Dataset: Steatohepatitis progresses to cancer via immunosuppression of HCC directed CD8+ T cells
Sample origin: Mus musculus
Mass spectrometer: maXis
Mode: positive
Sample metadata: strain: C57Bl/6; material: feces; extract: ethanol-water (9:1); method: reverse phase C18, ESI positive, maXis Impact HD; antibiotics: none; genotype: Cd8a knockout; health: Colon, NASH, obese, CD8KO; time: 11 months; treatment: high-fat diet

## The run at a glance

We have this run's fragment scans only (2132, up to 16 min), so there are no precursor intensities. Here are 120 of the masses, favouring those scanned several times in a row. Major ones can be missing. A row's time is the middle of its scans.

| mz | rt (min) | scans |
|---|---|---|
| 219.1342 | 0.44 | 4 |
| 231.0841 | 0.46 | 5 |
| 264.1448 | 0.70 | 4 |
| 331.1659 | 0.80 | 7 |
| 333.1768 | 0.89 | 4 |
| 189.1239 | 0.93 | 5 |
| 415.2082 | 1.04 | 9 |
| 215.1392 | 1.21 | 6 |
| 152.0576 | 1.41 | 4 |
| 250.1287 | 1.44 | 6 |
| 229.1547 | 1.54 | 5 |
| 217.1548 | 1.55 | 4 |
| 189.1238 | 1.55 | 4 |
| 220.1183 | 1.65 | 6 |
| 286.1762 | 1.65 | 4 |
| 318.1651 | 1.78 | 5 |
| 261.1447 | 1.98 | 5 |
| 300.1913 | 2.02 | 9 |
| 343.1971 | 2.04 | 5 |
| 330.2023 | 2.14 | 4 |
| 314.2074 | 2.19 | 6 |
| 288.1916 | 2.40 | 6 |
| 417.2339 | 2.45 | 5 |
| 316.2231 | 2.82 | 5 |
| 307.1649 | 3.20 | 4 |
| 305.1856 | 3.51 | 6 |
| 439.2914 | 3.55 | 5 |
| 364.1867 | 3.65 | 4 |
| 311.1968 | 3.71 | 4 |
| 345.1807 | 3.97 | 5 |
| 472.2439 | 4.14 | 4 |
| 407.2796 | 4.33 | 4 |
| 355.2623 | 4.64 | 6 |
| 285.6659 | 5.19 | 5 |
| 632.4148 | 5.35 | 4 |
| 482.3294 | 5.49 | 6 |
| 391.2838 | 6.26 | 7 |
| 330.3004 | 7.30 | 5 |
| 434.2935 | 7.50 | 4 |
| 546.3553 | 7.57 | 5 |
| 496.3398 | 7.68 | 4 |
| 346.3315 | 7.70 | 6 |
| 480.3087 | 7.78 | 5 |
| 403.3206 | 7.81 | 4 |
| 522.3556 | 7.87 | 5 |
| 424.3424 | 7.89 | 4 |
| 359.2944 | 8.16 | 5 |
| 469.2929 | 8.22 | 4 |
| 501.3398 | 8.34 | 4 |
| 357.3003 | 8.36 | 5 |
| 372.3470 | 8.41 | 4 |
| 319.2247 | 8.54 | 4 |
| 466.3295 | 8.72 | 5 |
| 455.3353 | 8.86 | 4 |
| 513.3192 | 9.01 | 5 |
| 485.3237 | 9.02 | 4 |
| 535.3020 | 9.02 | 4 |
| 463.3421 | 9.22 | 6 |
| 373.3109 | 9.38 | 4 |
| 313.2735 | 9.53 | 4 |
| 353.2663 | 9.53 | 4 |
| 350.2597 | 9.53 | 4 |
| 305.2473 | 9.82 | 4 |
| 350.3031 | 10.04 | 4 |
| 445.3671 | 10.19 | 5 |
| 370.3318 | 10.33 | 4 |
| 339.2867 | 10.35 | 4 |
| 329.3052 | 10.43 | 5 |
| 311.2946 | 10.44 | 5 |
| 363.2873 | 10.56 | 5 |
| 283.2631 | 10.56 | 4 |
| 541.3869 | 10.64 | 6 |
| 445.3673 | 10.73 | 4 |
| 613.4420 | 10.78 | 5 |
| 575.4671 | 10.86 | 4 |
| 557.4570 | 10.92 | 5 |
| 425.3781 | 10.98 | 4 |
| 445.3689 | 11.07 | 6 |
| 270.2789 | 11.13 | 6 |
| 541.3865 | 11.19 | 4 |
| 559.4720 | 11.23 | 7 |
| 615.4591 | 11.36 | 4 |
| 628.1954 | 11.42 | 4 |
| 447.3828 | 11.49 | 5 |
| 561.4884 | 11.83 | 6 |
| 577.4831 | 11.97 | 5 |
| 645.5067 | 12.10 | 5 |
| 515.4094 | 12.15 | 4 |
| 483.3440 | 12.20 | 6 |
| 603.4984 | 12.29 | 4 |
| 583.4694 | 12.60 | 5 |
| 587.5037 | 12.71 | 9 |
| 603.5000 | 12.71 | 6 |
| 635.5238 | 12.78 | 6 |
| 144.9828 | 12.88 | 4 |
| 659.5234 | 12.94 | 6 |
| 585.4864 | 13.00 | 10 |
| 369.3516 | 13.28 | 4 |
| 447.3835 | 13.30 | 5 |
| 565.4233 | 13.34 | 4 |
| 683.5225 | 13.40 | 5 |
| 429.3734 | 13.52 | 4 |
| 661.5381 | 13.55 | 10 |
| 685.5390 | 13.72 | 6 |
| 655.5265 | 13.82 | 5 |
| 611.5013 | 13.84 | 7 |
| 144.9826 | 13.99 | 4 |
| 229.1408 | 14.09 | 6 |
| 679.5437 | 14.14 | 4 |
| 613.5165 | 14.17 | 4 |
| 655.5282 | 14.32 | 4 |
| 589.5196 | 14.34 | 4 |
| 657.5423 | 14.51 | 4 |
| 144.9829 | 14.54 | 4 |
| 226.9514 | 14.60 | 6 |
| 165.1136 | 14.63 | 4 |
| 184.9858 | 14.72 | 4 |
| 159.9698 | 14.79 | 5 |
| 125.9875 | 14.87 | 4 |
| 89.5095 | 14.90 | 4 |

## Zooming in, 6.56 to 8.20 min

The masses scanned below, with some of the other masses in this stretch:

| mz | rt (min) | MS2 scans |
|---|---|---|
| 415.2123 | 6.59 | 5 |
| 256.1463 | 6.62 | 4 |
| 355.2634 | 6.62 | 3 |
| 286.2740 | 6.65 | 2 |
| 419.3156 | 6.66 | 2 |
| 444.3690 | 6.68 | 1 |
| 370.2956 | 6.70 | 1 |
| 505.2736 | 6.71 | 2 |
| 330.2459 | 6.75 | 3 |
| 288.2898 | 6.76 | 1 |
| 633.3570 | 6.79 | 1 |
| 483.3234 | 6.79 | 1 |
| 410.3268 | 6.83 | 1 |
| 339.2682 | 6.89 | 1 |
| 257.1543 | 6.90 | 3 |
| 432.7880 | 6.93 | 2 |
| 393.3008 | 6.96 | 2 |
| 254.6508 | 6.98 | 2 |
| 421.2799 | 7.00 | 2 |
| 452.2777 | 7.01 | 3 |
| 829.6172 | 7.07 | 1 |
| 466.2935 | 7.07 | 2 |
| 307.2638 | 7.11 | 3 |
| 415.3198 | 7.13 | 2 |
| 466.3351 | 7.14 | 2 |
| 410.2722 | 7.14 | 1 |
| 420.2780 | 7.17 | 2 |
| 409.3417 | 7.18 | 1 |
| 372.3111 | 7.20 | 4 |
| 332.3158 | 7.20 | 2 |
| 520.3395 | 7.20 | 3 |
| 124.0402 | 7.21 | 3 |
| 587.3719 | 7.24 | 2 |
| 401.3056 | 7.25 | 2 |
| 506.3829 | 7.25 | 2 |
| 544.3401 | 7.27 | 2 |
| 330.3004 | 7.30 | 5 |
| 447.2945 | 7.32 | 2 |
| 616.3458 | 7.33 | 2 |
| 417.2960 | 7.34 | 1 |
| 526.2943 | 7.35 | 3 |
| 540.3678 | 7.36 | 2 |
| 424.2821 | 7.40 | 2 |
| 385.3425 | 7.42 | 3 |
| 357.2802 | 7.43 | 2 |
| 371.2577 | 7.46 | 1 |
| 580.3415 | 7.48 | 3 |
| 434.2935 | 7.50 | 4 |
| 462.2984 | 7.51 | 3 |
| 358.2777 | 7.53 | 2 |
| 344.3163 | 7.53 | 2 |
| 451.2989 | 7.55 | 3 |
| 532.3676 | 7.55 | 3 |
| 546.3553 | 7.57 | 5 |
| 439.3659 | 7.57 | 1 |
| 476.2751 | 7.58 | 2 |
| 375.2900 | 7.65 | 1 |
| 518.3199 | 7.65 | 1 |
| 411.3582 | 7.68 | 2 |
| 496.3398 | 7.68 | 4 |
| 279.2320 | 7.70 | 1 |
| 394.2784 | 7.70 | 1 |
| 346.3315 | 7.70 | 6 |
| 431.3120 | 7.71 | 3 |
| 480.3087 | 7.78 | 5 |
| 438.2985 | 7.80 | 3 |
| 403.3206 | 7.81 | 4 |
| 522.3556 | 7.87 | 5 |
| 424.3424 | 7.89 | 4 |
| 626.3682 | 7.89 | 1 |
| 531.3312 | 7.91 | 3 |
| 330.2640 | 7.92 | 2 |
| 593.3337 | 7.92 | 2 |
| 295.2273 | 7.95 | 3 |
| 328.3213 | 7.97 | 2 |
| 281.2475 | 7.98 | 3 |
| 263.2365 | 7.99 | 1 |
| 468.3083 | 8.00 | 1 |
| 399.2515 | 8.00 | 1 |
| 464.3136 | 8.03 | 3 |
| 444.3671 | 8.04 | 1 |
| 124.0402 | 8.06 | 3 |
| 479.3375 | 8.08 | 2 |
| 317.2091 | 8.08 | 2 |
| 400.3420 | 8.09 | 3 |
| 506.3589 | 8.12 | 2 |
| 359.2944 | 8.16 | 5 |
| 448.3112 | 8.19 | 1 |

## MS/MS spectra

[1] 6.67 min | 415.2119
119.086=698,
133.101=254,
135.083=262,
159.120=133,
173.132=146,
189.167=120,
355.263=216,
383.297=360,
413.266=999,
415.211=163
Ion C24H31O6+, likely [M+H]+ of C24H30O6; structure open. Some main peaks are unassigned, so the spectrum may be mixed.

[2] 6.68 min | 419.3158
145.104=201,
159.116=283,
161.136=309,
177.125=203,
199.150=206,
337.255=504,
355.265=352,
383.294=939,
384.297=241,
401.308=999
Ion C26H43O4+, likely [M+H]+ of C26H42O4; structure open.

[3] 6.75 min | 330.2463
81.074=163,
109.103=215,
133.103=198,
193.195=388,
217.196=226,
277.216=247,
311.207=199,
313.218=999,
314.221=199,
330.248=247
Tentative composition C18H36NO2S+. A better scan would help confirm this.

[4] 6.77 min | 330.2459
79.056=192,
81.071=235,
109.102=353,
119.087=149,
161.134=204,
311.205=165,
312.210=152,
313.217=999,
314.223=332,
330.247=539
Tentative composition C18H36NO2S+. A better scan would help confirm this.

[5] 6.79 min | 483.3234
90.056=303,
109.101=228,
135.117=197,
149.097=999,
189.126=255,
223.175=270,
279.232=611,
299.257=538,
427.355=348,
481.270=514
By mass alone: 109.101 C8H13+, 90.056 C3H8NO2+.

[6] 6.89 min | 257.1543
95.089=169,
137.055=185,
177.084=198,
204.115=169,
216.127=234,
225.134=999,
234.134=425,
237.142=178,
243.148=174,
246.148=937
Unknown.

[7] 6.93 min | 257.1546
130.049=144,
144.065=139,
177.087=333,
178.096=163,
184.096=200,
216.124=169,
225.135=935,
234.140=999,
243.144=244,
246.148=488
Unassigned.

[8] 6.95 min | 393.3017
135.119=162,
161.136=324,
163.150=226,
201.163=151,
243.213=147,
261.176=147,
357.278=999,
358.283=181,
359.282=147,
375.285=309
Tentative composition C24H41O4+.

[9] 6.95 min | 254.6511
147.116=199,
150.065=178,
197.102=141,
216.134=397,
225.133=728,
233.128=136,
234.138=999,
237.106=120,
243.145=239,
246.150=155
Unknown.

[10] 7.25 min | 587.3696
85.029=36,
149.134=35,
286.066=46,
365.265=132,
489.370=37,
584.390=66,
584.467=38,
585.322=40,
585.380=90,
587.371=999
By mass alone: 85.029 C4H5O2+.

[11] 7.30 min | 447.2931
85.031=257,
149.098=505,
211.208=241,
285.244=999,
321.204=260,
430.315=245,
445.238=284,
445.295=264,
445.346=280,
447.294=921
Not annotated.

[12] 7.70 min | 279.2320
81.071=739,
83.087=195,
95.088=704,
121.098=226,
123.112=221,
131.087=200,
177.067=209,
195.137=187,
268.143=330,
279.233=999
Ion formula C18H31O2+; adduct and structure open. Some main peaks are unassigned, so the spectrum may be mixed.

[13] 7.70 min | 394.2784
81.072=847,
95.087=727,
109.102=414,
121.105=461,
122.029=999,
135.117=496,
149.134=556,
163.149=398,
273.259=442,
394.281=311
Ion C23H40NO2S+, likely [M+H]+ of C23H39NO2S; structure open. Likely class: Prenol lipids. A better scan would help confirm this.
Candidates for C23H39NO2S [M+H]+, with the chance of each: S-geranylgeranyl-cysteine, CC(C)=CCCC(C)=CCCC(C)=CCCC(C)=CCSCC(N)C(=O)O (0.09); CC(C)=CCCC(C)=CCCC(C)=CCCC(C)=CCNC(CS)C(=O)O (0.05); none of these (0.86)
Peak formulas, by exact mass: 394.281: C23H40NO2S+ precursor; 273.259: C20H33+; 163.149: C12H19+; 149.134: C11H17+; 135.117: C10H15+; 122.029: C3H8NO2S+; 109.102: C8H13+; 95.087: C7H11+

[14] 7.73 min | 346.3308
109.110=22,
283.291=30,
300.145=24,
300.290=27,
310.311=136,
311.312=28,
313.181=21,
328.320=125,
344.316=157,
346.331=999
Losses from the precursor: 2 H2O to 310.311, C2H6O to 300.290.

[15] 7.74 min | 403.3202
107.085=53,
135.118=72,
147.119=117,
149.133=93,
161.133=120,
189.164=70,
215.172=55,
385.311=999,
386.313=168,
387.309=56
Tentatively CCOC(=O)CCC(C)C1CCC2C3CC(O)C4CC(O)CCC4(C)C3CCC12C or a related isomer (C26H44O4, [M+H-H2O]+). Likely class: Steroids and steroid derivatives.
Candidates, with the chance of each: CCOC(=O)CCC(C)C1CCC2C3CC(O)C4CC(O)CCC4(C)C3CCC12C as [M+H-H2O]+ (0.28); CCOC(=O)CCC(C)C1CCC2C3CC=C4CC(O)CCC4(C)C3CCC12C as [M+H]+ (0.16); CCOC(=O)CCC(C)C1CCC2C3C(O)CC4CC(O)CCC4(C)C3CCC12C as [M+H-H2O]+ (0.12); CCOC(=O)CCC(C)C1CCC2C3CCC4CC(O)CCC4(C)C3CC(O)C12C as [M+H-H2O]+ (0.06); none of these (0.38)
Peak formulas, by exact mass: 385.311: C26H41O2+ (loss of H2O); 189.164: C14H21+; 161.133: C12H17+; 149.133: C11H17+; 135.118: C10H15+; 107.085: C8H11+

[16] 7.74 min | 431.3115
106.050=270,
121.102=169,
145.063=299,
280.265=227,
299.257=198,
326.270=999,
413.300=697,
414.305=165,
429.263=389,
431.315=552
Tentative composition C22H43N2O6+. A better scan would help confirm this.

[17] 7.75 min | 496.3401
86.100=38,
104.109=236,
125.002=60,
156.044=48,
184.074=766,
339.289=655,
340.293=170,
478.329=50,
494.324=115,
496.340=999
LPC 16:0, C24H50NO7P, [M+H]+; lysophosphatidylcholine by its class-specific fragments. Branching and the place of the chain on the backbone are not determined.
Peak formulas, by exact mass: 496.340: C24H51NO7P+ precursor; 339.289: C21H39O3+; 184.074: C5H15NO4P+

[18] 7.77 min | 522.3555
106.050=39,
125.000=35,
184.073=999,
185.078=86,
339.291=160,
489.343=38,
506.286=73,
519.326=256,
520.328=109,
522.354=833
Ranked ion formulas (unconfirmed): C26H53NO7P+ 0.79. If right, neutral C26H52NO7P, [M+H]+. Assuming C26H53NO7P+: assigned ions: 339.291 C21H39O3+, 184.073 C5H15NO4P+. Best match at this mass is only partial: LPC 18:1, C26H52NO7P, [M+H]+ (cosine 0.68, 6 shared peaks).

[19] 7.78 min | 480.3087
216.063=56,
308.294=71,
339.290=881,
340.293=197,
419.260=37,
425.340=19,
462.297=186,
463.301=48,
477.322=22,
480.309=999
Fragments are those of a lysophosphatidylethanolamine. Mass fits LPE 18:1, C23H46NO7P, as [M+H]+.
Peak formulas, by exact mass: 419.260: C21H40O6P+ (loss of C2H7NO); 339.290: C21H39O3+

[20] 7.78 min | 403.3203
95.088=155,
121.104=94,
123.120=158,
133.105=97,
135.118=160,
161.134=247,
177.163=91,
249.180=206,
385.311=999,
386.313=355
Ion formula C26H43O3+; adduct and structure open.
Candidates for C26H42O3 [M+H]+, with the chance of each: CC(CCC(C)C1CCC2C3CC=C4CC(O)CCC4(C)C3CCC12C)C(=O)O (0.14); CCOC(=O)CCC(C)C1CCC2C3CCC4=CC(O)CCC4(C)C3CCC12C (0.04); none of these (0.82)
Peak formulas, by exact mass: 385.311: C26H41O2+ (loss of H2O); 135.118: C10H15+

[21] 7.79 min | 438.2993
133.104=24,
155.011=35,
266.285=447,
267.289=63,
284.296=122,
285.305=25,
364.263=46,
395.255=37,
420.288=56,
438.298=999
Tentative: LPE O-16:1 (C21H44NO6P, [M+H]+). Compound class: ether lysophosphatidylethanolamine.
Peak formulas, by exact mass: 438.298: C21H45NO6P+ precursor; 420.288: C21H43NO5P+ (loss of H2O); 364.263: C18H39NO4P+ (loss of C3H6O2); 284.296: C18H38NO+; 266.285: C18H36N+; 155.011: C3H8O5P+

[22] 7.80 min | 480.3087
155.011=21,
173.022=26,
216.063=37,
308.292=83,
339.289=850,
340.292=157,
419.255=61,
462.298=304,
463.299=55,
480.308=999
Lipid: LPE 18:1 (C23H46NO7P, [M+H]+). The chain is known only by its carbons and double bonds.
Peak formulas, by exact mass: 480.308: C23H47NO7P+ precursor; 216.063: C5H15NO6P+

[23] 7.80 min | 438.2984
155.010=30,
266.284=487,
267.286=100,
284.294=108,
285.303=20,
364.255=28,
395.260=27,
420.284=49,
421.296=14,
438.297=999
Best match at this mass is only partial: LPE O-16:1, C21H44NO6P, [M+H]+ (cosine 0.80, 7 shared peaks).

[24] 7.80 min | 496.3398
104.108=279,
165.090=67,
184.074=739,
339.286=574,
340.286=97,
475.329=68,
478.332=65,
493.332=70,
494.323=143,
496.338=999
Level 3: LPC 16:0 | C24H50NO7P | [M+H]+.
Peak formulas, by exact mass: 496.338: C24H51NO7P+ precursor; 478.332: C24H49NO6P+ (loss of H2O); 184.074: C5H15NO4P+; 104.108: C5H14NO+

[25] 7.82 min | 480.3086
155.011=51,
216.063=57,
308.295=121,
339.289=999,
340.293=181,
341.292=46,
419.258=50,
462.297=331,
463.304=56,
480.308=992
[M+H]+ of LPE 18:1, C23H46NO7P (rule-based lipid annotation). The chain is known only by its carbons and double bonds.
Peak formulas, by exact mass: 480.308: C23H47NO7P+ precursor; 419.258: C21H40O6P+ (loss of C2H7NO); 339.289: C21H39O3+; 308.295: C20H38NO+; 155.011: C3H8O5P+

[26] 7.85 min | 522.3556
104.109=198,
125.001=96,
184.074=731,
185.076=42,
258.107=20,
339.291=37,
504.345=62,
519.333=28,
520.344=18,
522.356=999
[M+H]+ of LPC 18:1, C26H52NO7P (rule-based lipid annotation).
Peak formulas, by exact mass: 522.356: C26H53NO7P+ precursor; 504.345: C26H51NO6P+ (loss of H2O); 339.291: C21H39O3+; 184.074: C5H15NO4P+; 125.001: C2H6O4P+

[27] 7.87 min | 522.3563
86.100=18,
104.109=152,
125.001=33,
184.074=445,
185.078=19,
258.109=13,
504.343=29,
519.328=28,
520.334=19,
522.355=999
Lipid: LPC 18:1 (C26H52NO7P, [M+H]+).
Peak formulas, by exact mass: 522.355: C26H53NO7P+ precursor; 184.074: C5H15NO4P+; 125.001: C2H6O4P+

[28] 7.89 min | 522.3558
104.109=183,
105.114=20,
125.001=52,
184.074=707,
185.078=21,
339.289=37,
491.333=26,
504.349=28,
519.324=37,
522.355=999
C26H52NO7P, seen as [M+H]+: LPC 18:1. Compound class: lysophosphatidylcholine.
Peak formulas, by exact mass: 522.355: C26H53NO7P+ precursor; 504.349: C26H51NO6P+ (loss of H2O); 184.074: C5H15NO4P+; 125.001: C2H6O4P+

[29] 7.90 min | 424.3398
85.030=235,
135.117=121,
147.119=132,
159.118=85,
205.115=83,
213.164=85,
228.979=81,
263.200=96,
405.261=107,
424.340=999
By mass alone: 159.118 C12H15+, 135.117 C10H15+, 85.030 C4H5O2+.

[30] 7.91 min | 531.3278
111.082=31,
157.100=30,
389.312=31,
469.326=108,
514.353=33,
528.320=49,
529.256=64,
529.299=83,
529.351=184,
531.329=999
Tentative composition C27H49NO7P+. What was isolated is the M+1 isotope of that ion.

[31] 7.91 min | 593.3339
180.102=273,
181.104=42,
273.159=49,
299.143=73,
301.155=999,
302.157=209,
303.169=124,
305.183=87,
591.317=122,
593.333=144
Ion C33H45N4O6+, likely [M+H]+ of C33H44N4O6; structure open.
Candidates for C33H44N4O6 [M+H]+, with the chance of each: Urobilinogen, CCC1=C(C)C(Cc2[nH]c(Cc3[nH]c(CC4NC(=O)C(C)=C4CC)c(C)c3CCC(=O)O)c(CCC(=O)O)c2C)NC1=O (0.45); none of these (0.55)
Peak formulas, by exact mass: 593.333: C33H45N4O6+ precursor; 305.183: C12H25N4O5+; 301.155: C17H21N2O3+; 180.102: C8H12N4O+•

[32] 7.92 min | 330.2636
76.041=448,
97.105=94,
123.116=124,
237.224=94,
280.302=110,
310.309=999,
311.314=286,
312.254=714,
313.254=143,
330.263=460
Ion formula C18H36NO4+; adduct and structure open. A better scan would help confirm this. Some main peaks are unassigned, so the spectrum may be mixed.

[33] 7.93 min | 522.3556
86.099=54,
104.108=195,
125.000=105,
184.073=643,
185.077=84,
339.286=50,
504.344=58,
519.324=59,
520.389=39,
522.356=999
Level 3: LPC 18:1 | C26H52NO7P | [M+H]+. Double-bond position and branching are not determined.
Peak formulas, by exact mass: 522.356: C26H53NO7P+ precursor; 184.073: C5H15NO4P+; 125.000: C2H6O4P+; 104.108: C5H14NO+

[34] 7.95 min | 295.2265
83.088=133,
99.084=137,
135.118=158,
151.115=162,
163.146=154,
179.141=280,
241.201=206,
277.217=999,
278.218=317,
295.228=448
Ion formula C18H31O3+; adduct and structure open.

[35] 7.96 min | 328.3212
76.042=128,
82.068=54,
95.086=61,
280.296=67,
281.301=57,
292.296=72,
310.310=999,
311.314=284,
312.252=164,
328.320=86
Tentative composition C20H42NO2+.

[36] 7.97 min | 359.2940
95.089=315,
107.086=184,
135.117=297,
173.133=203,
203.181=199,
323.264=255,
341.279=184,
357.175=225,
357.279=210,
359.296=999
Tentative composition C24H39O2+.

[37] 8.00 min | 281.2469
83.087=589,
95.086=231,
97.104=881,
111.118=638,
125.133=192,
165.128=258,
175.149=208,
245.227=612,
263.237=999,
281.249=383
Ion formula C18H33O2+; adduct and structure open. A better scan would help confirm this.

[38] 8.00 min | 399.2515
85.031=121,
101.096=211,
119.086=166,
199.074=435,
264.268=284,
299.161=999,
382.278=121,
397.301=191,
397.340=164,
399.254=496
Ion formula C18H40O7P+; adduct and structure open.

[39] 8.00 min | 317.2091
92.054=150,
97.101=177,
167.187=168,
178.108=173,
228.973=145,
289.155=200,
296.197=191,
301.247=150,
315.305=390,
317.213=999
No annotation.

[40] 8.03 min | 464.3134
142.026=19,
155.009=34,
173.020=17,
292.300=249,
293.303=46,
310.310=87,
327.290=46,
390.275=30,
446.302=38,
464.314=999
A weak lead: LPE O-18:2, C23H46NO6P, [M+H]+. A better scan would help confirm this.
Peak formulas, by exact mass: 464.314: C23H47NO6P+ precursor; 327.290: C20H39O3+; 292.300: C20H38N+

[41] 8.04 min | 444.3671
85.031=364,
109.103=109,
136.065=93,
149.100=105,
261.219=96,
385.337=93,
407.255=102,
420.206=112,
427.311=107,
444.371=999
Tentative composition C25H50NO5+. A better scan would help confirm this.

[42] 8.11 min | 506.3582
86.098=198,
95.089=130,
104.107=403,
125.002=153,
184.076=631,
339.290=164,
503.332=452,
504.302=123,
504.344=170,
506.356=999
By mass alone: 104.107 C5H14NO+. Often a marker: 104.107 (choline); isomers are possible.

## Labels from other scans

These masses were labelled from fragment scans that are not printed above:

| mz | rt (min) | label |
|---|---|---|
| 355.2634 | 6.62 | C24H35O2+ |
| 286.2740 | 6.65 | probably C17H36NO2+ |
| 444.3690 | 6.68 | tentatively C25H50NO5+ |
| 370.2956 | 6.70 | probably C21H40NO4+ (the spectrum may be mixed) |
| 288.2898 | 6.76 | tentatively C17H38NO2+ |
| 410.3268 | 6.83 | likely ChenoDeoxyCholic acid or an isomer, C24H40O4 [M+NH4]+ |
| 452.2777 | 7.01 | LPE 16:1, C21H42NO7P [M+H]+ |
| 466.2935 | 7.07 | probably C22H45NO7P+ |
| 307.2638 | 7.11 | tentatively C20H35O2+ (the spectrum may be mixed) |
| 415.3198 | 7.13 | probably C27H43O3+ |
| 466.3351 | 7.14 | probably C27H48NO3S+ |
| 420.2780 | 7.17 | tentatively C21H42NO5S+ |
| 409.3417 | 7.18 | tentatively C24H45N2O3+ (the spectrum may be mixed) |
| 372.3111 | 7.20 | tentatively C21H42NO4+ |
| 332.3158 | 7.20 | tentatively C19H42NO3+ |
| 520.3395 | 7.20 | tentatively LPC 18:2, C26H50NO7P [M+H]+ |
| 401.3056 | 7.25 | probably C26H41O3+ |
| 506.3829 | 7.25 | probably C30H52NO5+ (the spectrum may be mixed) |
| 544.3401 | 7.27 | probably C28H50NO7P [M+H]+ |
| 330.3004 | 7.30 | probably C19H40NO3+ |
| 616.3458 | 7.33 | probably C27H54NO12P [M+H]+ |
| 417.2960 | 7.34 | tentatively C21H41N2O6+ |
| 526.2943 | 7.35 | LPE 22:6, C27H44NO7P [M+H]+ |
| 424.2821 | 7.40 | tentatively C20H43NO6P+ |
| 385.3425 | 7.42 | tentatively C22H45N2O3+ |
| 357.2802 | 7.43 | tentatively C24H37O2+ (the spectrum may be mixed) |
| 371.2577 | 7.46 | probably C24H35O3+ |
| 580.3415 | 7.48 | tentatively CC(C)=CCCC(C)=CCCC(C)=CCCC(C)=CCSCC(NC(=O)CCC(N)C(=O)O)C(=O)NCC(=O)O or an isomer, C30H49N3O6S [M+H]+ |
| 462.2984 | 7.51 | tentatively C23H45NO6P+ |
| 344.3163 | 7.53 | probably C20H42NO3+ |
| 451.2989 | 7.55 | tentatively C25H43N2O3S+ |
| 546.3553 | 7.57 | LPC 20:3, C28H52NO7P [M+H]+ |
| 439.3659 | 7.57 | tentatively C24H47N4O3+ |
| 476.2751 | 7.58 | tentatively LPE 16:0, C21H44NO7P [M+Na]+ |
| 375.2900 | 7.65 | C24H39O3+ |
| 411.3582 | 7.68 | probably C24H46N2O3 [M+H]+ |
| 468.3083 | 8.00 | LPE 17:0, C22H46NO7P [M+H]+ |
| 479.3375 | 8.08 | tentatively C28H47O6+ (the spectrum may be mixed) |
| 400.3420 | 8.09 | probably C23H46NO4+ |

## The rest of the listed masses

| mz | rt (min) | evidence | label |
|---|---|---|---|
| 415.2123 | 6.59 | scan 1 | probably C24H30O6 [M+H]+ (the spectrum may be mixed) |
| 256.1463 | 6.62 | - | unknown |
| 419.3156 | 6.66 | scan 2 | probably C26H42O4 [M+H]+ |
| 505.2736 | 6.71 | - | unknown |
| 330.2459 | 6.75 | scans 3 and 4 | tentatively C18H36NO2S+ |
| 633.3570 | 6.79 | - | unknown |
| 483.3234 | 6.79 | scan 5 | unknown |
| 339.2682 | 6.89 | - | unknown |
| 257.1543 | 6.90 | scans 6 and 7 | unknown |
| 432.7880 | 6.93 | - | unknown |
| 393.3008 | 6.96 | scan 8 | tentatively C24H41O4+ |
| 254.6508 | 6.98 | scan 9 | unknown |
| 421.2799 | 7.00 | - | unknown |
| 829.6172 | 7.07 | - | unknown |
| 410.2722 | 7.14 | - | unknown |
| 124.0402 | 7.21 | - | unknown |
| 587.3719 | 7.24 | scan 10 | unknown |
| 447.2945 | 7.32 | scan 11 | unknown |
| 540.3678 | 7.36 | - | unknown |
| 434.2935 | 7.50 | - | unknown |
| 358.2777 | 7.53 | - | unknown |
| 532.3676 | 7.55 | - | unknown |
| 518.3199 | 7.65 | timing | probably [M+Na]+ of the molecule that gives 496.3398 (LPC 16:0) |
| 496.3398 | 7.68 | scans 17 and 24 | LPC 16:0, C24H50NO7P [M+H]+ |
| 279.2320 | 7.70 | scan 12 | probably C18H31O2+ (the spectrum may be mixed) |
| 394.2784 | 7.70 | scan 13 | probably C23H39NO2S [M+H]+ |
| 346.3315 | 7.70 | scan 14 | unknown |
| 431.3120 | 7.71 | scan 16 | tentatively C22H43N2O6+ |
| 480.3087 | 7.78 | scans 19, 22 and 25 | LPE 18:1, C23H46NO7P [M+H]+ |
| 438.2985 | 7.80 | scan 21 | tentatively LPE O-16:1 or an isomer, C21H44NO6P [M+H]+ |
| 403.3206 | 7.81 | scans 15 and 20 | tentatively CCOC(=O)CCC(C)C1CCC2C3CC(O)C4CC(O)CCC4(C)C3CCC12C or an isomer, C26H44O4 [M+H-H2O]+ |
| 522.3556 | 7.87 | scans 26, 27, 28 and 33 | LPC 18:1, C26H52NO7P [M+H]+ |
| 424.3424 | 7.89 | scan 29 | unknown |
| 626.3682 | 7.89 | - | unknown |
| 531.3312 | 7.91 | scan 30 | perhaps an isotope peak of C27H49NO7P+ |
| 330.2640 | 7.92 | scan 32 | probably C18H36NO4+ (the spectrum may be mixed) |
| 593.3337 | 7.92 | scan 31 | probably C33H44N4O6 [M+H]+ |
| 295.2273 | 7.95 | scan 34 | probably C18H31O3+ |
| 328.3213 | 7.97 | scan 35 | tentatively C20H42NO2+ |
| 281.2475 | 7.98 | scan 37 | probably C18H33O2+ |
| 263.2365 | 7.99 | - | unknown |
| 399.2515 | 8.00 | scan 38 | probably C18H40O7P+ |
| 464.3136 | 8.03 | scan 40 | tentatively LPE O-18:2, C23H46NO6P [M+H]+ |
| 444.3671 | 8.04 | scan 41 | tentatively C25H50NO5+ |
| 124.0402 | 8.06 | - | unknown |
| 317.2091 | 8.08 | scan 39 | unknown |
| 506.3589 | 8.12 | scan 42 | unknown |
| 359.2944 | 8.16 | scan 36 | tentatively C24H39O2+ |
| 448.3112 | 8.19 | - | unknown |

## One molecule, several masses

- At 7.68 min, 2 masses probably come from one molecule, LPC 16:0 (C24H50NO7P): 496.3398 [M+H]+ and 518.3199 [M+Na]+.